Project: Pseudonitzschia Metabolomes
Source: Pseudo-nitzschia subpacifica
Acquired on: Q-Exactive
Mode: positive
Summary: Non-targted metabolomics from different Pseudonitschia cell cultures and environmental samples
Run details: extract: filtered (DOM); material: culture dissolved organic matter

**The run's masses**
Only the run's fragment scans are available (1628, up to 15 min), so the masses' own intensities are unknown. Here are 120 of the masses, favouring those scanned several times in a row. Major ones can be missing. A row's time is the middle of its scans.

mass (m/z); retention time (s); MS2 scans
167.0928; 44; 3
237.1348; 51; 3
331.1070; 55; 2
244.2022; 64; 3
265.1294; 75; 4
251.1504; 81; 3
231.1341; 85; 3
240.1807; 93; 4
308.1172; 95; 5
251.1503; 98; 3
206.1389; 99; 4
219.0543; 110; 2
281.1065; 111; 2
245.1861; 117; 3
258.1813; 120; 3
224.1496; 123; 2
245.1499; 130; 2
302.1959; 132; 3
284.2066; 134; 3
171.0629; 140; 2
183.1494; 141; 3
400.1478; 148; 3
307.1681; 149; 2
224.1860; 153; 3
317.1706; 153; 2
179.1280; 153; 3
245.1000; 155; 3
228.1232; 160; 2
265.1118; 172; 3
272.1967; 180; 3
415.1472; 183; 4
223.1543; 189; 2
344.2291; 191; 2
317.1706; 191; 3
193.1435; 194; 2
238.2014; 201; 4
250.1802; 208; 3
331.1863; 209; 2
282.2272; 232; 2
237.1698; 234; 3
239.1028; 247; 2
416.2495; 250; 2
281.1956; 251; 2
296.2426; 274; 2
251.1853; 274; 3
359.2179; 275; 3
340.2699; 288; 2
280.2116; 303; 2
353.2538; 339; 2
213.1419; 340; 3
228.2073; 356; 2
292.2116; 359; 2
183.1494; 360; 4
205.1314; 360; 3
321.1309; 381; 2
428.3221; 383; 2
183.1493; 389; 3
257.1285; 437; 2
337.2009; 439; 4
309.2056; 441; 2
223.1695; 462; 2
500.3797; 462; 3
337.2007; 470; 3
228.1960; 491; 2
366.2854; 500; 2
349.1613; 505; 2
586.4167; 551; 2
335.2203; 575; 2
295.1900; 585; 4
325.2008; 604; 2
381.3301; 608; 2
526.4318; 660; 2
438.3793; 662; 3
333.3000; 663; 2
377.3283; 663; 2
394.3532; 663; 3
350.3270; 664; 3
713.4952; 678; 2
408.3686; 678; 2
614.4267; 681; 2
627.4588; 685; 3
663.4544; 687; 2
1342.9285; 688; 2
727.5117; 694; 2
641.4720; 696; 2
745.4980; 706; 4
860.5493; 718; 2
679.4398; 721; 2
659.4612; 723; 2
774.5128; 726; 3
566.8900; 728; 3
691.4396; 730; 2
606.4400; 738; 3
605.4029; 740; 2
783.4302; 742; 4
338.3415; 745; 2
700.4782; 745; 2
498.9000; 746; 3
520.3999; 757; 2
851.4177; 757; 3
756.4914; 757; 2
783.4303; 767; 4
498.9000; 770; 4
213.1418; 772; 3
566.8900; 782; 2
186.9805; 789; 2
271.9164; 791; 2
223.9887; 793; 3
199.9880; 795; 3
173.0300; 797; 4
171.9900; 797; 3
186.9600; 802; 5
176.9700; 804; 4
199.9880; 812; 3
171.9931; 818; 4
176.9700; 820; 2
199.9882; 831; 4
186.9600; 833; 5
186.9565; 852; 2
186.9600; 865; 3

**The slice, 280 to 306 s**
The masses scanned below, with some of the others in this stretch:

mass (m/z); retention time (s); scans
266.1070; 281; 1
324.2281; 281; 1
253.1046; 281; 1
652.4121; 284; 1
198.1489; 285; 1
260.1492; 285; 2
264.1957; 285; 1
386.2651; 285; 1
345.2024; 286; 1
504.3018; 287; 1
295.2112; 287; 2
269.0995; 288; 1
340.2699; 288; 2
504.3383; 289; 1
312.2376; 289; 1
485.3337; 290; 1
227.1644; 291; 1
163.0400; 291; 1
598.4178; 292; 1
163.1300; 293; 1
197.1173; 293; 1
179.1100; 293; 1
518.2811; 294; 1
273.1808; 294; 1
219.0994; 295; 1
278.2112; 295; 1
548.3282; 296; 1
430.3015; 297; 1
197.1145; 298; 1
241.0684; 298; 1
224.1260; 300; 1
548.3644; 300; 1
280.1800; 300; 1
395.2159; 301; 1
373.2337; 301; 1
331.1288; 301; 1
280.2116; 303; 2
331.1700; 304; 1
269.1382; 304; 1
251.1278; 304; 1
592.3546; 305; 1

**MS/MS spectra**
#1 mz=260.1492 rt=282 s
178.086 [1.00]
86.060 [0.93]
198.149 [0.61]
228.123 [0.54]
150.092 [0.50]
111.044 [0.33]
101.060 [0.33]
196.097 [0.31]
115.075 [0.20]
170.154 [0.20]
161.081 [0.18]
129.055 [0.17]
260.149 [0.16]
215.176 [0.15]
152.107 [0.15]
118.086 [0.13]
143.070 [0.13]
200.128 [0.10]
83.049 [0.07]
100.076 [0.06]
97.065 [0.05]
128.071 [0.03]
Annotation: Ion C12H22NO5+, likely [M+H]+ of C12H21NO5; structure open. Confidence 0.97.
Fragment ions: m/z 260.149 precursor; m/z 228.123 C11H18NO4+ loss of CH4O; m/z 200.128 C10H18NO3+ loss of C2H4O2; m/z 198.149 C11H20NO2+ loss of CH2O3; m/z 196.097 C10H14NO3+; m/z 178.086 C10H12NO2+; m/z 170.154 C10H20NO+ loss of C2H2O4; m/z 161.081 C7H13O4+ loss of C5H9NO; m/z 152.107 C9H14NO+; m/z 150.092 C9H12NO+; m/z 143.070 C7H11O3+; m/z 129.055 C6H9O3+; m/z 118.086 C5H12NO2+; m/z 115.075 C6H11O2+; m/z 111.044 C6H7O2+; m/z 101.060 C5H9O2+; m/z 100.076 C5H10NO+; m/z 97.065 C6H9O+; m/z 86.060 C4H8NO+; m/z 83.049 C5H7O+

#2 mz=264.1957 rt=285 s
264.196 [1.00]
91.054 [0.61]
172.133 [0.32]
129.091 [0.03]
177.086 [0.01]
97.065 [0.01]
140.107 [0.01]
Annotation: Ion C16H26NO2+, likely [M]+ of C16H26NO2; structure open. Confidence 0.93.
Fragment ions: m/z 264.196 precursor; m/z 172.133 C9H18NO2+ loss of C7H8; m/z 129.091 C7H13O2+; m/z 91.054 C7H7+
Structure candidates, most likely first: COC(=O)CCCCC[N+](C)(C)Cc1ccccc1 as [M]+ (in silico), p=21%; methyl 6-[benzyl(ethyl)amino]hexanoate, CCN(CCCCCC(=O)OC)Cc1ccccc1 as [M+H]+, p=9%; other, p=70%

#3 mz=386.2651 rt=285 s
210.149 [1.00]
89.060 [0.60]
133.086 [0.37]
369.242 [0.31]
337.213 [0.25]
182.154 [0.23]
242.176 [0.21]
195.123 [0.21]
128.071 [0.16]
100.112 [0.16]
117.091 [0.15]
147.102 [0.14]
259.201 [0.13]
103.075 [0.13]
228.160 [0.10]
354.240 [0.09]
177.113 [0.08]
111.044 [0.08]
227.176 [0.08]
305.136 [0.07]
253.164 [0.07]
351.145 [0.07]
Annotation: Ion formula C19H36N3O5+; adduct and structure open. Confidence 0.91.
Fragment ions: m/z 354.240 C18H32N3O4+ loss of CH4O; m/z 337.213 C18H29N2O4+; m/z 259.201 C13H27N2O3+; m/z 242.176 C13H24NO3+; m/z 228.160 C12H22NO3+; m/z 227.176 C12H23N2O2+; m/z 210.149 C12H20NO2+; m/z 195.123 C8H19O5+; m/z 182.154 C11H20NO+; m/z 147.102 C7H15O3+; m/z 128.071 C6H10NO2+; m/z 117.091 C6H13O2+; m/z 111.044 C6H7O2+; m/z 103.075 C5H11O2+; m/z 100.112 C6H14N+

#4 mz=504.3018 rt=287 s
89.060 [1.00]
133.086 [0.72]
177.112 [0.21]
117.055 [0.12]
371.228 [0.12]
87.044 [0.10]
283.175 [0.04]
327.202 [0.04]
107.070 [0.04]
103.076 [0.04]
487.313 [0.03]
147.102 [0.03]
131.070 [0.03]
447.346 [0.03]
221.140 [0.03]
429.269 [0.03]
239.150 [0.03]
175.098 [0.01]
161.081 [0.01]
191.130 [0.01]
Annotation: Ion C21H46NO12+, likely [M+NH4]+ of C21H42O12; structure open. Confidence 0.96. Likely class: Carboxylic acids and derivatives.
Fragment ions: m/z 371.228 C16H35O9+; m/z 283.175 C12H27O7+; m/z 177.112 C8H17O4+; m/z 133.086 C6H13O3+; m/z 117.055 C5H9O3+; m/z 89.060 C4H9O2+; m/z 87.044 C4H7O2+
Structure candidates for C21H42O12 [M+NH4]+, most likely first: O=C(O)CCOCCOCCOCCOCCOCCOCCOCCOCCOCCO, p=15%; COC(=O)COCCOCCOCCOCCOCCOCCOCCOCCOCCO, p=7%; other, p=78%

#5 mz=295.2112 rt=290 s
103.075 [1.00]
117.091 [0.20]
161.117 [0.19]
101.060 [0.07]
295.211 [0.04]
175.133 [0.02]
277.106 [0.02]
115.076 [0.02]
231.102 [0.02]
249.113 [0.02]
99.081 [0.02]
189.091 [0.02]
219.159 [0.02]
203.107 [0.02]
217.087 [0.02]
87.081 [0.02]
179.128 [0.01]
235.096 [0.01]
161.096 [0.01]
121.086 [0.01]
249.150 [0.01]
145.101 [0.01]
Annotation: Ion C14H31O6+, likely [M+H]+ of C14H30O6; structure open. Confidence 0.99. Likely class: Organooxygen compounds.
Fragment ions: m/z 295.211 precursor; m/z 161.117 C8H17O3+; m/z 117.091 C6H13O2+; m/z 103.075 C5H11O2+; m/z 101.060 C5H9O2+
Structure candidates for C14H30O6 [M+H]+, most likely first: CC(O)COC(C)COC(C)COC(C)COCCO (in silico), p=14%; CC(O)COCC(C)OCCOC(C)COCC(C)O, p=3%; other, p=83%

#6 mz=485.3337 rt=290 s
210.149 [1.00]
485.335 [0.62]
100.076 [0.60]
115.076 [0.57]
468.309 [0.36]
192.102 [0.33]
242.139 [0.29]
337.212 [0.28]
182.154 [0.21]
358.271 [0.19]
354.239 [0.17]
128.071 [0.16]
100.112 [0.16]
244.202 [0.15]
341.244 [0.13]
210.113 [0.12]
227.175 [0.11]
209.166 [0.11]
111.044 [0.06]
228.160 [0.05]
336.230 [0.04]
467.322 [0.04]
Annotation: Ion formula C24H45N4O6+; adduct and structure open. Confidence 0.99.
Fragment ions: m/z 485.335 precursor; m/z 468.309 C24H42N3O6+ loss of NH3; m/z 358.271 C18H36N3O4+; m/z 354.239 C18H32N3O4+; m/z 341.244 C18H33N2O4+; m/z 337.212 C18H29N2O4+; m/z 244.202 C12H26N3O2+; m/z 242.139 C12H20NO4+; m/z 228.160 C12H22NO3+; m/z 227.175 C12H23N2O2+; m/z 210.149 C12H20NO2+; m/z 210.113 C11H16NO3+; m/z 209.166 C12H21N2O+; m/z 192.102 C11H14NO2+; m/z 182.154 C11H20NO+; m/z 128.071 C6H10NO2+; m/z 115.076 C6H11O2+; m/z 111.044 C6H7O2+; m/z 100.112 C6H14N+; m/z 100.076 C5H10NO+

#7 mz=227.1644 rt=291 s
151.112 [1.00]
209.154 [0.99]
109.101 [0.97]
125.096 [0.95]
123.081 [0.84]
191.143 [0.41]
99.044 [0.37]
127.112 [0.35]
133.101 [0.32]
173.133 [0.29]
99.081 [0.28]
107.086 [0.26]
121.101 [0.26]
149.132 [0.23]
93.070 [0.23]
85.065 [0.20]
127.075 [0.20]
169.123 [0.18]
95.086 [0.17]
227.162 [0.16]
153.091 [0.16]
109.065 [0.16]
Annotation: Ion C13H23O3+, likely [M+H]+ of C13H22O3; structure open. Confidence 0.89.
Fragment ions: m/z 227.162 precursor; m/z 209.154 C13H21O2+ loss of H2O; m/z 191.143 C13H19O+ loss of 2 H2O; m/z 173.133 C13H17+ loss of 3 H2O; m/z 169.123 C10H17O2+ loss of C3H6O; m/z 153.091 C9H13O2+ loss of C4H10O; m/z 151.112 C10H15O+ loss of C3H8O2; m/z 149.132 C11H17+ loss of C2H6O3; m/z 133.101 C10H13+; m/z 127.112 C8H15O+; m/z 127.075 C7H11O2+; m/z 125.096 C8H13O+; m/z 123.081 C8H11O+; m/z 121.101 C9H13+; m/z 109.101 C8H13+; m/z 109.065 C7H9O+; m/z 107.086 C8H11+; m/z 99.081 C6H11O+; m/z 99.044 C5H7O2+; m/z 95.086 C7H11+; m/z 93.070 C7H9+; m/z 85.065 C5H9O+
Structure candidates for C13H22O3 [M+H]+, most likely first: 6,6-dimethyl-2,5,10-undecanetrione, CC(=O)CCCC(C)(C)C(=O)CCC(C)=O, p=19%; other, p=81%

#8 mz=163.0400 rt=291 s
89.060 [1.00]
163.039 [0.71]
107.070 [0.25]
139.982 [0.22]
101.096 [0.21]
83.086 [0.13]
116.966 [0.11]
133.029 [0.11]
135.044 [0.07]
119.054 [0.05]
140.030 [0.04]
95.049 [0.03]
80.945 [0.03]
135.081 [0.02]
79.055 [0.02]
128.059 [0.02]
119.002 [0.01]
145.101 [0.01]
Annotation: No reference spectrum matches. Formula: undetermined. Precursor loses CH2O to 133.029. Fragments with one fitting formula: 89.060 C4H9O2+.

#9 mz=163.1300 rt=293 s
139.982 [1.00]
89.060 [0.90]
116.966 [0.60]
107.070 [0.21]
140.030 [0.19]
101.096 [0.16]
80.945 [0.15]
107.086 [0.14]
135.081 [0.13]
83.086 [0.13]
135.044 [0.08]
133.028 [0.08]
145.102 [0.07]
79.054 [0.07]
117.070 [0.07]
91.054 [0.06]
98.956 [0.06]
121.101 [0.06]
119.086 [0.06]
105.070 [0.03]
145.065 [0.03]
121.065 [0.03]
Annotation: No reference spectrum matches. Formula: undetermined. Fragments with one fitting formula: 89.060 C4H9O2+.

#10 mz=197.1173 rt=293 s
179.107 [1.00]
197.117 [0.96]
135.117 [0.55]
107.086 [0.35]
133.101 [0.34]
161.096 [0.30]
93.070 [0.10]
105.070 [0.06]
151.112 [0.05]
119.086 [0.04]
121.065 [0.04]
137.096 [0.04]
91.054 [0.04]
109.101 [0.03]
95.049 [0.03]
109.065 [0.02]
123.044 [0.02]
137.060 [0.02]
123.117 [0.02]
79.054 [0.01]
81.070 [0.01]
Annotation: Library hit: Loliolide; C11H16O3; [M+H]+; C1C(O)CC(C)(C)C2=CC(=O)OC12C. Compound class: Benzofurans.
Fragment ions: m/z 197.117 precursor; m/z 179.107 C11H15O2+ loss of H2O; m/z 161.096 C11H13O+ loss of 2 H2O; m/z 151.112 C10H15O+ loss of CH2O2; m/z 137.096 C9H13O+ loss of C2H4O2; m/z 137.060 C8H9O2+ loss of C3H8O; m/z 135.117 C10H15+ loss of CH2O3; m/z 133.101 C10H13+ loss of CH2O2 + H2O; m/z 123.117 C9H15+ loss of C2H2O3; m/z 123.044 C7H7O2+ loss of C4H10O; m/z 121.065 C8H9O+ loss of C3H8O2; m/z 119.086 C9H11+ loss of C2H6O3; m/z 109.101 C8H13+ loss of C3H4O3; m/z 109.065 C7H9O+ loss of C4H8O2; m/z 107.086 C8H11+ loss of C3H6O3; m/z 105.070 C8H9+ loss of C3H8O3; m/z 95.049 C6H7O+; m/z 93.070 C7H9+; m/z 91.054 C7H7+; m/z 81.070 C6H9+; m/z 79.054 C6H7+

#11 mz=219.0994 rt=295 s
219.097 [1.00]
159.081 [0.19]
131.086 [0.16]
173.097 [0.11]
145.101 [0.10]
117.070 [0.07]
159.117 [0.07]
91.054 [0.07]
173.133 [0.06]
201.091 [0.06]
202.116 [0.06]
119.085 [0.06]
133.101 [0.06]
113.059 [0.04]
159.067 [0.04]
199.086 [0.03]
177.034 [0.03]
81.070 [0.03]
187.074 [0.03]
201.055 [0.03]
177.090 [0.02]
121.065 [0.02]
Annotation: Comes out with scan 10, and together they fit one molecule, C11H16O3, as [M+H]+ there and [M+Na]+ here. Going by this scan only: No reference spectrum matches. Formula: undetermined. Precursor loses CH4O to 187.074. Fragments with one fitting formula: 159.067 C8H7N4+, 133.101 C10H13+, 121.065 C8H9O+, 119.085 C9H11+, 91.054 C7H7+, 81.070 C6H9+.

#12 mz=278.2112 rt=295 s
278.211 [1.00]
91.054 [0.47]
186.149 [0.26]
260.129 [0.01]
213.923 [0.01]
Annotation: Ion C17H28NO2+, likely [M]+ of C17H28NO2; structure open. Confidence 0.91.
Fragment ions: m/z 278.211 precursor; m/z 186.149 C10H20NO2+ loss of C7H8; m/z 91.054 C7H7+
Structure candidates, most likely first: C[N+](C)(CCCCCCCC(=O)O)Cc1ccccc1 as [M]+ (in silico), p=18%; 10-(benzylamino)decanoic acid, O=C(O)CCCCCCCCCNCc1ccccc1 as [M+H]+, p=4%; other, p=78%

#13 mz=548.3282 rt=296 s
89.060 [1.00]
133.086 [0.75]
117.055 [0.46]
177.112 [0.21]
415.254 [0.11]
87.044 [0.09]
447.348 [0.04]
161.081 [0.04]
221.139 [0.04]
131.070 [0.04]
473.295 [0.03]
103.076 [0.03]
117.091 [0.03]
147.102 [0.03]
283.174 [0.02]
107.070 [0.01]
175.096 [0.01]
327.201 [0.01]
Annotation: Ion C23H50NO13+, likely [M+NH4]+ of C23H46O13; structure open. Confidence 0.96. Likely class: Carboxylic acids and derivatives.
Fragment ions: m/z 415.254 C18H39O10+; m/z 177.112 C8H17O4+; m/z 133.086 C6H13O3+; m/z 117.055 C5H9O3+; m/z 89.060 C4H9O2+; m/z 87.044 C4H7O2+
Structure candidates for C23H46O13 [M+NH4]+, most likely first: O=C(O)CCOCCOCCOCCOCCOCCOCCOCCOCCOCCOCCO, p=20%; COC(=O)COCCOCCOCCOCCOCCOCCOCCOCCOCCOCCO, p=12%; O=COCCOCCOCCOCCOCCOCCOCCOCCOCCOCCOCCO (in silico), p=11%; other, p=57%

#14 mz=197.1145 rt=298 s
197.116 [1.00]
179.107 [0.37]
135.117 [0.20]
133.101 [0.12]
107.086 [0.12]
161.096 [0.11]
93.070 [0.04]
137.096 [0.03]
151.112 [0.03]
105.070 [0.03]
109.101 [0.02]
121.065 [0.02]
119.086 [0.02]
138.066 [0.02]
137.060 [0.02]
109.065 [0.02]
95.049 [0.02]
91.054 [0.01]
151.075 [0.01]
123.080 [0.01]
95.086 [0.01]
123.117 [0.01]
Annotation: Ion formula probably C9H18NaO3+. Another ion of the same compound would help confirm this.

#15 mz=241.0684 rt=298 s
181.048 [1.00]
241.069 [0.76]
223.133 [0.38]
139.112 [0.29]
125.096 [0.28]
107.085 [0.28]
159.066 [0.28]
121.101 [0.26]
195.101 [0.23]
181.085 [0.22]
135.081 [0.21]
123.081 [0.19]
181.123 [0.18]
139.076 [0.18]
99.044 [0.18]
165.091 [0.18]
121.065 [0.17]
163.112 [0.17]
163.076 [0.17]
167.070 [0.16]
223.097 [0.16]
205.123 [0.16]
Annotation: Ion formula probably C9H14NaO6+. Confidence 0.77.
Fragment ions: m/z 241.069 precursor; m/z 181.048 C7H10NaO4+ loss of C2H4O2; m/z 167.070 C9H11O3+; m/z 159.066 C7H11O4+ loss of C2H3NaO2; m/z 139.076 C8H11O2+; m/z 123.081 C8H11O+; m/z 121.065 C8H9O+; m/z 99.044 C5H7O2+
Structure candidates for C9H14O6 [M+Na]+, most likely first: triacetin, CC(=O)OCC(COC(C)=O)OC(C)=O, p=25%; 3-acetyloxy-2-(acetyloxymethyl)-2-methylpropanoic acid, CC(=O)OCC(C)(COC(C)=O)C(=O)O, p=10%; other, p=65%

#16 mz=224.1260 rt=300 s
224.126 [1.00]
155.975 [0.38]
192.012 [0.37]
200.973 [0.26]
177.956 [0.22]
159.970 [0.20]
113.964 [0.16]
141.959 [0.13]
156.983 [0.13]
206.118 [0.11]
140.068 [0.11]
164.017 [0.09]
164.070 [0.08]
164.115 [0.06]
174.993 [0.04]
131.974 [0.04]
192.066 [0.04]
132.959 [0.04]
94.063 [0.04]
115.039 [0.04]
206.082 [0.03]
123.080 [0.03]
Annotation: Reads as inorganic or metal-containing ion. Confidence 0.80.

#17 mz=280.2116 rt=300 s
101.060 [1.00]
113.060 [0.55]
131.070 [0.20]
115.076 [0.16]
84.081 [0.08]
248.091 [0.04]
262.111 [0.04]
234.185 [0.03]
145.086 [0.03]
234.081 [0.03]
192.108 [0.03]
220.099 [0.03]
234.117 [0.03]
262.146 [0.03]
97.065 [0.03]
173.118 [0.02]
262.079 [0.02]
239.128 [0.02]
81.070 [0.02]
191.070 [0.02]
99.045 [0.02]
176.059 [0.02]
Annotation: Ion formula probably C13H30NO5+. The call may need more than this one scan. Confidence 0.66.
Fragment ions: m/z 131.070 C6H11O3+; m/z 115.076 C6H11O2+; m/z 113.060 C6H9O2+; m/z 101.060 C5H9O2+; m/z 84.081 C5H10N+

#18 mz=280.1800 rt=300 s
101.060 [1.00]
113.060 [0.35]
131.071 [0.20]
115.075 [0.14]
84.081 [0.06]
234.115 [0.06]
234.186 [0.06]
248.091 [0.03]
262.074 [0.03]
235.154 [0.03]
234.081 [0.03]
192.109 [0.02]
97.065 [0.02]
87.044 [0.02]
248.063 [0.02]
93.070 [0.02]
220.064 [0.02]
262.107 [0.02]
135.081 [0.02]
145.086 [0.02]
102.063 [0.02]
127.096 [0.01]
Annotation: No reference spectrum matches. Formula: undetermined. Fragments with one fitting formula: 115.075 C6H11O2+, 101.060 C5H9O2+, 84.081 C5H10N+.

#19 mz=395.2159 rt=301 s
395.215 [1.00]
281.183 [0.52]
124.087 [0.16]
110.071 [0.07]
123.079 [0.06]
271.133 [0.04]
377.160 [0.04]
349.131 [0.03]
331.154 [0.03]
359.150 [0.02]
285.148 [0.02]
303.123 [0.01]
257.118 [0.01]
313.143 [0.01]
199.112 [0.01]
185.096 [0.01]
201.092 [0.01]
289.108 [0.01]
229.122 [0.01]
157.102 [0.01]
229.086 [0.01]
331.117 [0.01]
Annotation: Ion C18H32N2NaO6+, likely [M+Na]+ of C18H32N2O6; structure open. Confidence 0.93. Likely class: Carboxylic acids and derivatives. Another ion of the same compound would help confirm this.
Fragment ions: m/z 395.215 precursor; m/z 281.183 C13H26N2NaO3+; m/z 271.133 C17H19O3+; m/z 123.079 C6H12NaO+

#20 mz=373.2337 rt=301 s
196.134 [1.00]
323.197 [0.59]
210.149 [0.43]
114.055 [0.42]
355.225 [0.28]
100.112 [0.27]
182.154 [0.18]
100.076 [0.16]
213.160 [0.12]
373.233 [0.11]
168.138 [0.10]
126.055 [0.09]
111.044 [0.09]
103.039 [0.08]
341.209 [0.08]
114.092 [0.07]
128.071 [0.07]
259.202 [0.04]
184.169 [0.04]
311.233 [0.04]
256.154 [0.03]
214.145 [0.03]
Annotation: Appears at about the same time as scan 19, and the two masses fit one molecule, C18H32N2O6, as [M+Na]+ there and [M+H]+ here. That would make the ion C18H33N2O6+.
Fragment ions: m/z 373.233 precursor; m/z 323.197 C17H27N2O4+; m/z 259.202 C13H27N2O3+; m/z 213.160 C11H21N2O2+; m/z 210.149 C12H20NO2+; m/z 196.134 C11H18NO2+; m/z 182.154 C11H20NO+; m/z 168.138 C10H18NO+; m/z 128.071 C6H10NO2+; m/z 126.055 C6H8NO2+; m/z 114.092 C6H12NO+; m/z 114.055 C5H8NO2+; m/z 111.044 C6H7O2+; m/z 103.039 C4H7O3+; m/z 100.112 C6H14N+; m/z 100.076 C5H10NO+
Structure candidates for C18H32N2O6 [M+H]+, most likely first: O=C(O)CCCCC(=O)NCCCCCCNC(=O)CCCCC(=O)O, p=7%; O=C(O)CCCCCC(=O)NCCCCCCNC(=O)CCCC(=O)O (in silico), p=7%; other, p=86%

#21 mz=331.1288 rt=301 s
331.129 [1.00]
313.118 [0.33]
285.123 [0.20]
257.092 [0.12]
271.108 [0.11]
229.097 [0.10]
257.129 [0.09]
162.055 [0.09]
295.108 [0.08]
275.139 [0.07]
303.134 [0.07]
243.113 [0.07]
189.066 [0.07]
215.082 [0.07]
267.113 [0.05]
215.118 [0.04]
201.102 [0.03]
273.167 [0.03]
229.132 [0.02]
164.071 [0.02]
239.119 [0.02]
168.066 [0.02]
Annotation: Ion formula C17H19N2O5+; adduct and structure open. Confidence 0.99.
Fragment ions: m/z 331.129 precursor; m/z 313.118 C17H17N2O4+ loss of H2O; m/z 303.134 C16H19N2O4+ loss of CO; m/z 295.108 C17H15N2O3+ loss of 2 H2O; m/z 285.123 C16H17N2O3+ loss of CH2O2; m/z 275.139 C15H19N2O3+ loss of C2O2; m/z 271.108 C15H15N2O3+ loss of C2H4O2; m/z 267.113 C16H15N2O2+ loss of CH2O2 + H2O; m/z 257.129 C15H17N2O2+ loss of C2H2O3; m/z 257.092 C14H13N2O3+ loss of C3H6O2; m/z 243.113 C14H15N2O2+ loss of C3H4O3; m/z 239.119 C15H15N2O+ loss of C2H4O4; m/z 229.097 C13H13N2O2+; m/z 215.118 C13H15N2O+; m/z 215.082 C12H11N2O2+; m/z 201.102 C12H13N2O+; m/z 189.066 C10H9N2O2+; m/z 168.066 C8H10NO3+; m/z 164.071 C9H10NO2+; m/z 162.055 C9H8NO2+

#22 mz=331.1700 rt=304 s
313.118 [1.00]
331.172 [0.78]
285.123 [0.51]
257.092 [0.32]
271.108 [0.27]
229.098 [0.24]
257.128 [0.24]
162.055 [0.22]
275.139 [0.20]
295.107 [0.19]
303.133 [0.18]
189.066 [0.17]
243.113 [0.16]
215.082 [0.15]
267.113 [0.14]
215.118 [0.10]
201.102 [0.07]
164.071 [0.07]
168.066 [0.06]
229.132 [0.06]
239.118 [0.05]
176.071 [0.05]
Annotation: Reads as calcium adduct ion (CaC17H27N2O2+). Confidence 0.59.

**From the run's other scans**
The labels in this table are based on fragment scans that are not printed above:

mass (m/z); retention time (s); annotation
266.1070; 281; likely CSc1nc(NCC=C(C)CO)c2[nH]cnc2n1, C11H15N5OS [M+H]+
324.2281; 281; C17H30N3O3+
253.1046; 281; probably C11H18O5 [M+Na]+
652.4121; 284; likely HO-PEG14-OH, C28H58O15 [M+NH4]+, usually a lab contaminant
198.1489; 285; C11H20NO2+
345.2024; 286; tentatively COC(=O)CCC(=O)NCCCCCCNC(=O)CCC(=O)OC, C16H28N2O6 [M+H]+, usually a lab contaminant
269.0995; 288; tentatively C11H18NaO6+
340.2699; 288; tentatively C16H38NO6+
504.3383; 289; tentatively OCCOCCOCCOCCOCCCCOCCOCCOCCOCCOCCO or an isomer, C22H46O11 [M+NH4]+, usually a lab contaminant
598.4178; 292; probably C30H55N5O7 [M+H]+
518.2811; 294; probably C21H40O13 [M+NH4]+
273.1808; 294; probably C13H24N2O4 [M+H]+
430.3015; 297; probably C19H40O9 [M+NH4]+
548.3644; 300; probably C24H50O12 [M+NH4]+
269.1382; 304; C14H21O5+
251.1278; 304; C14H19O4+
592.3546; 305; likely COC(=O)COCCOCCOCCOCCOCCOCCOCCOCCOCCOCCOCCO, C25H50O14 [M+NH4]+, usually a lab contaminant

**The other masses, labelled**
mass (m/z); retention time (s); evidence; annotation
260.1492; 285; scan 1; probably C12H21NO5 [M+H]+
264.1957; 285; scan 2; probably C16H26NO2 [M]+
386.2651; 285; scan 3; C19H36N3O5+
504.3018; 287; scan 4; probably C21H42O12 [M+NH4]+, in a PEG-type series, so probably a contaminant
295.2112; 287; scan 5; probably C14H30O6 [M+H]+
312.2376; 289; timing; probably [M+NH4]+ of the molecule that gives 295.2112 (C14H30O6)
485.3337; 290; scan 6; C24H45N4O6+
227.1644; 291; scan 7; probably C13H22O3 [M+H]+
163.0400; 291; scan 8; unknown
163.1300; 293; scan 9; unknown
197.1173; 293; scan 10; putatively Loliolide, C11H16O3 [M+H]+
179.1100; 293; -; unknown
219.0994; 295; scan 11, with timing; probably [M+Na]+ of the molecule that gives 197.1173 (putatively Loliolide)
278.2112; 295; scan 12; probably C17H28NO2 [M]+
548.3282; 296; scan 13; probably C23H46O13 [M+NH4]+, in a PEG-type series, so probably a contaminant
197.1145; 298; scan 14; tentatively C9H18NaO3+
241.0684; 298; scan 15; tentatively C9H14NaO6+
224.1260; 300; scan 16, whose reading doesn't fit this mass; unknown
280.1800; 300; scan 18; unknown
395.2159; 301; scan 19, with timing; probably [M+Na]+ of the molecule that gives 373.2337 (C18H32N2O6)
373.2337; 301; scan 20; probably C18H32N2O6 [M+H]+
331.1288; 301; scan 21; C17H19N2O5+
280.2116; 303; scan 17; tentatively C13H30NO5+
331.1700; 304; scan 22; probably a calcium adduct ion

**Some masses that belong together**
- At 287 s, 2 masses probably come from one molecule, C14H30O6: 295.2112 [M+H]+ and 312.2376 [M+NH4]+.
- At 293 s, 2 masses probably come from one molecule, putatively Loliolide (C11H16O3): 197.1173 [M+H]+ and 219.0994 [M+Na]+.
- At 301 s, 2 masses probably come from one molecule, C18H32N2O6: 373.2337 [M+H]+ and 395.2159 [M+Na]+.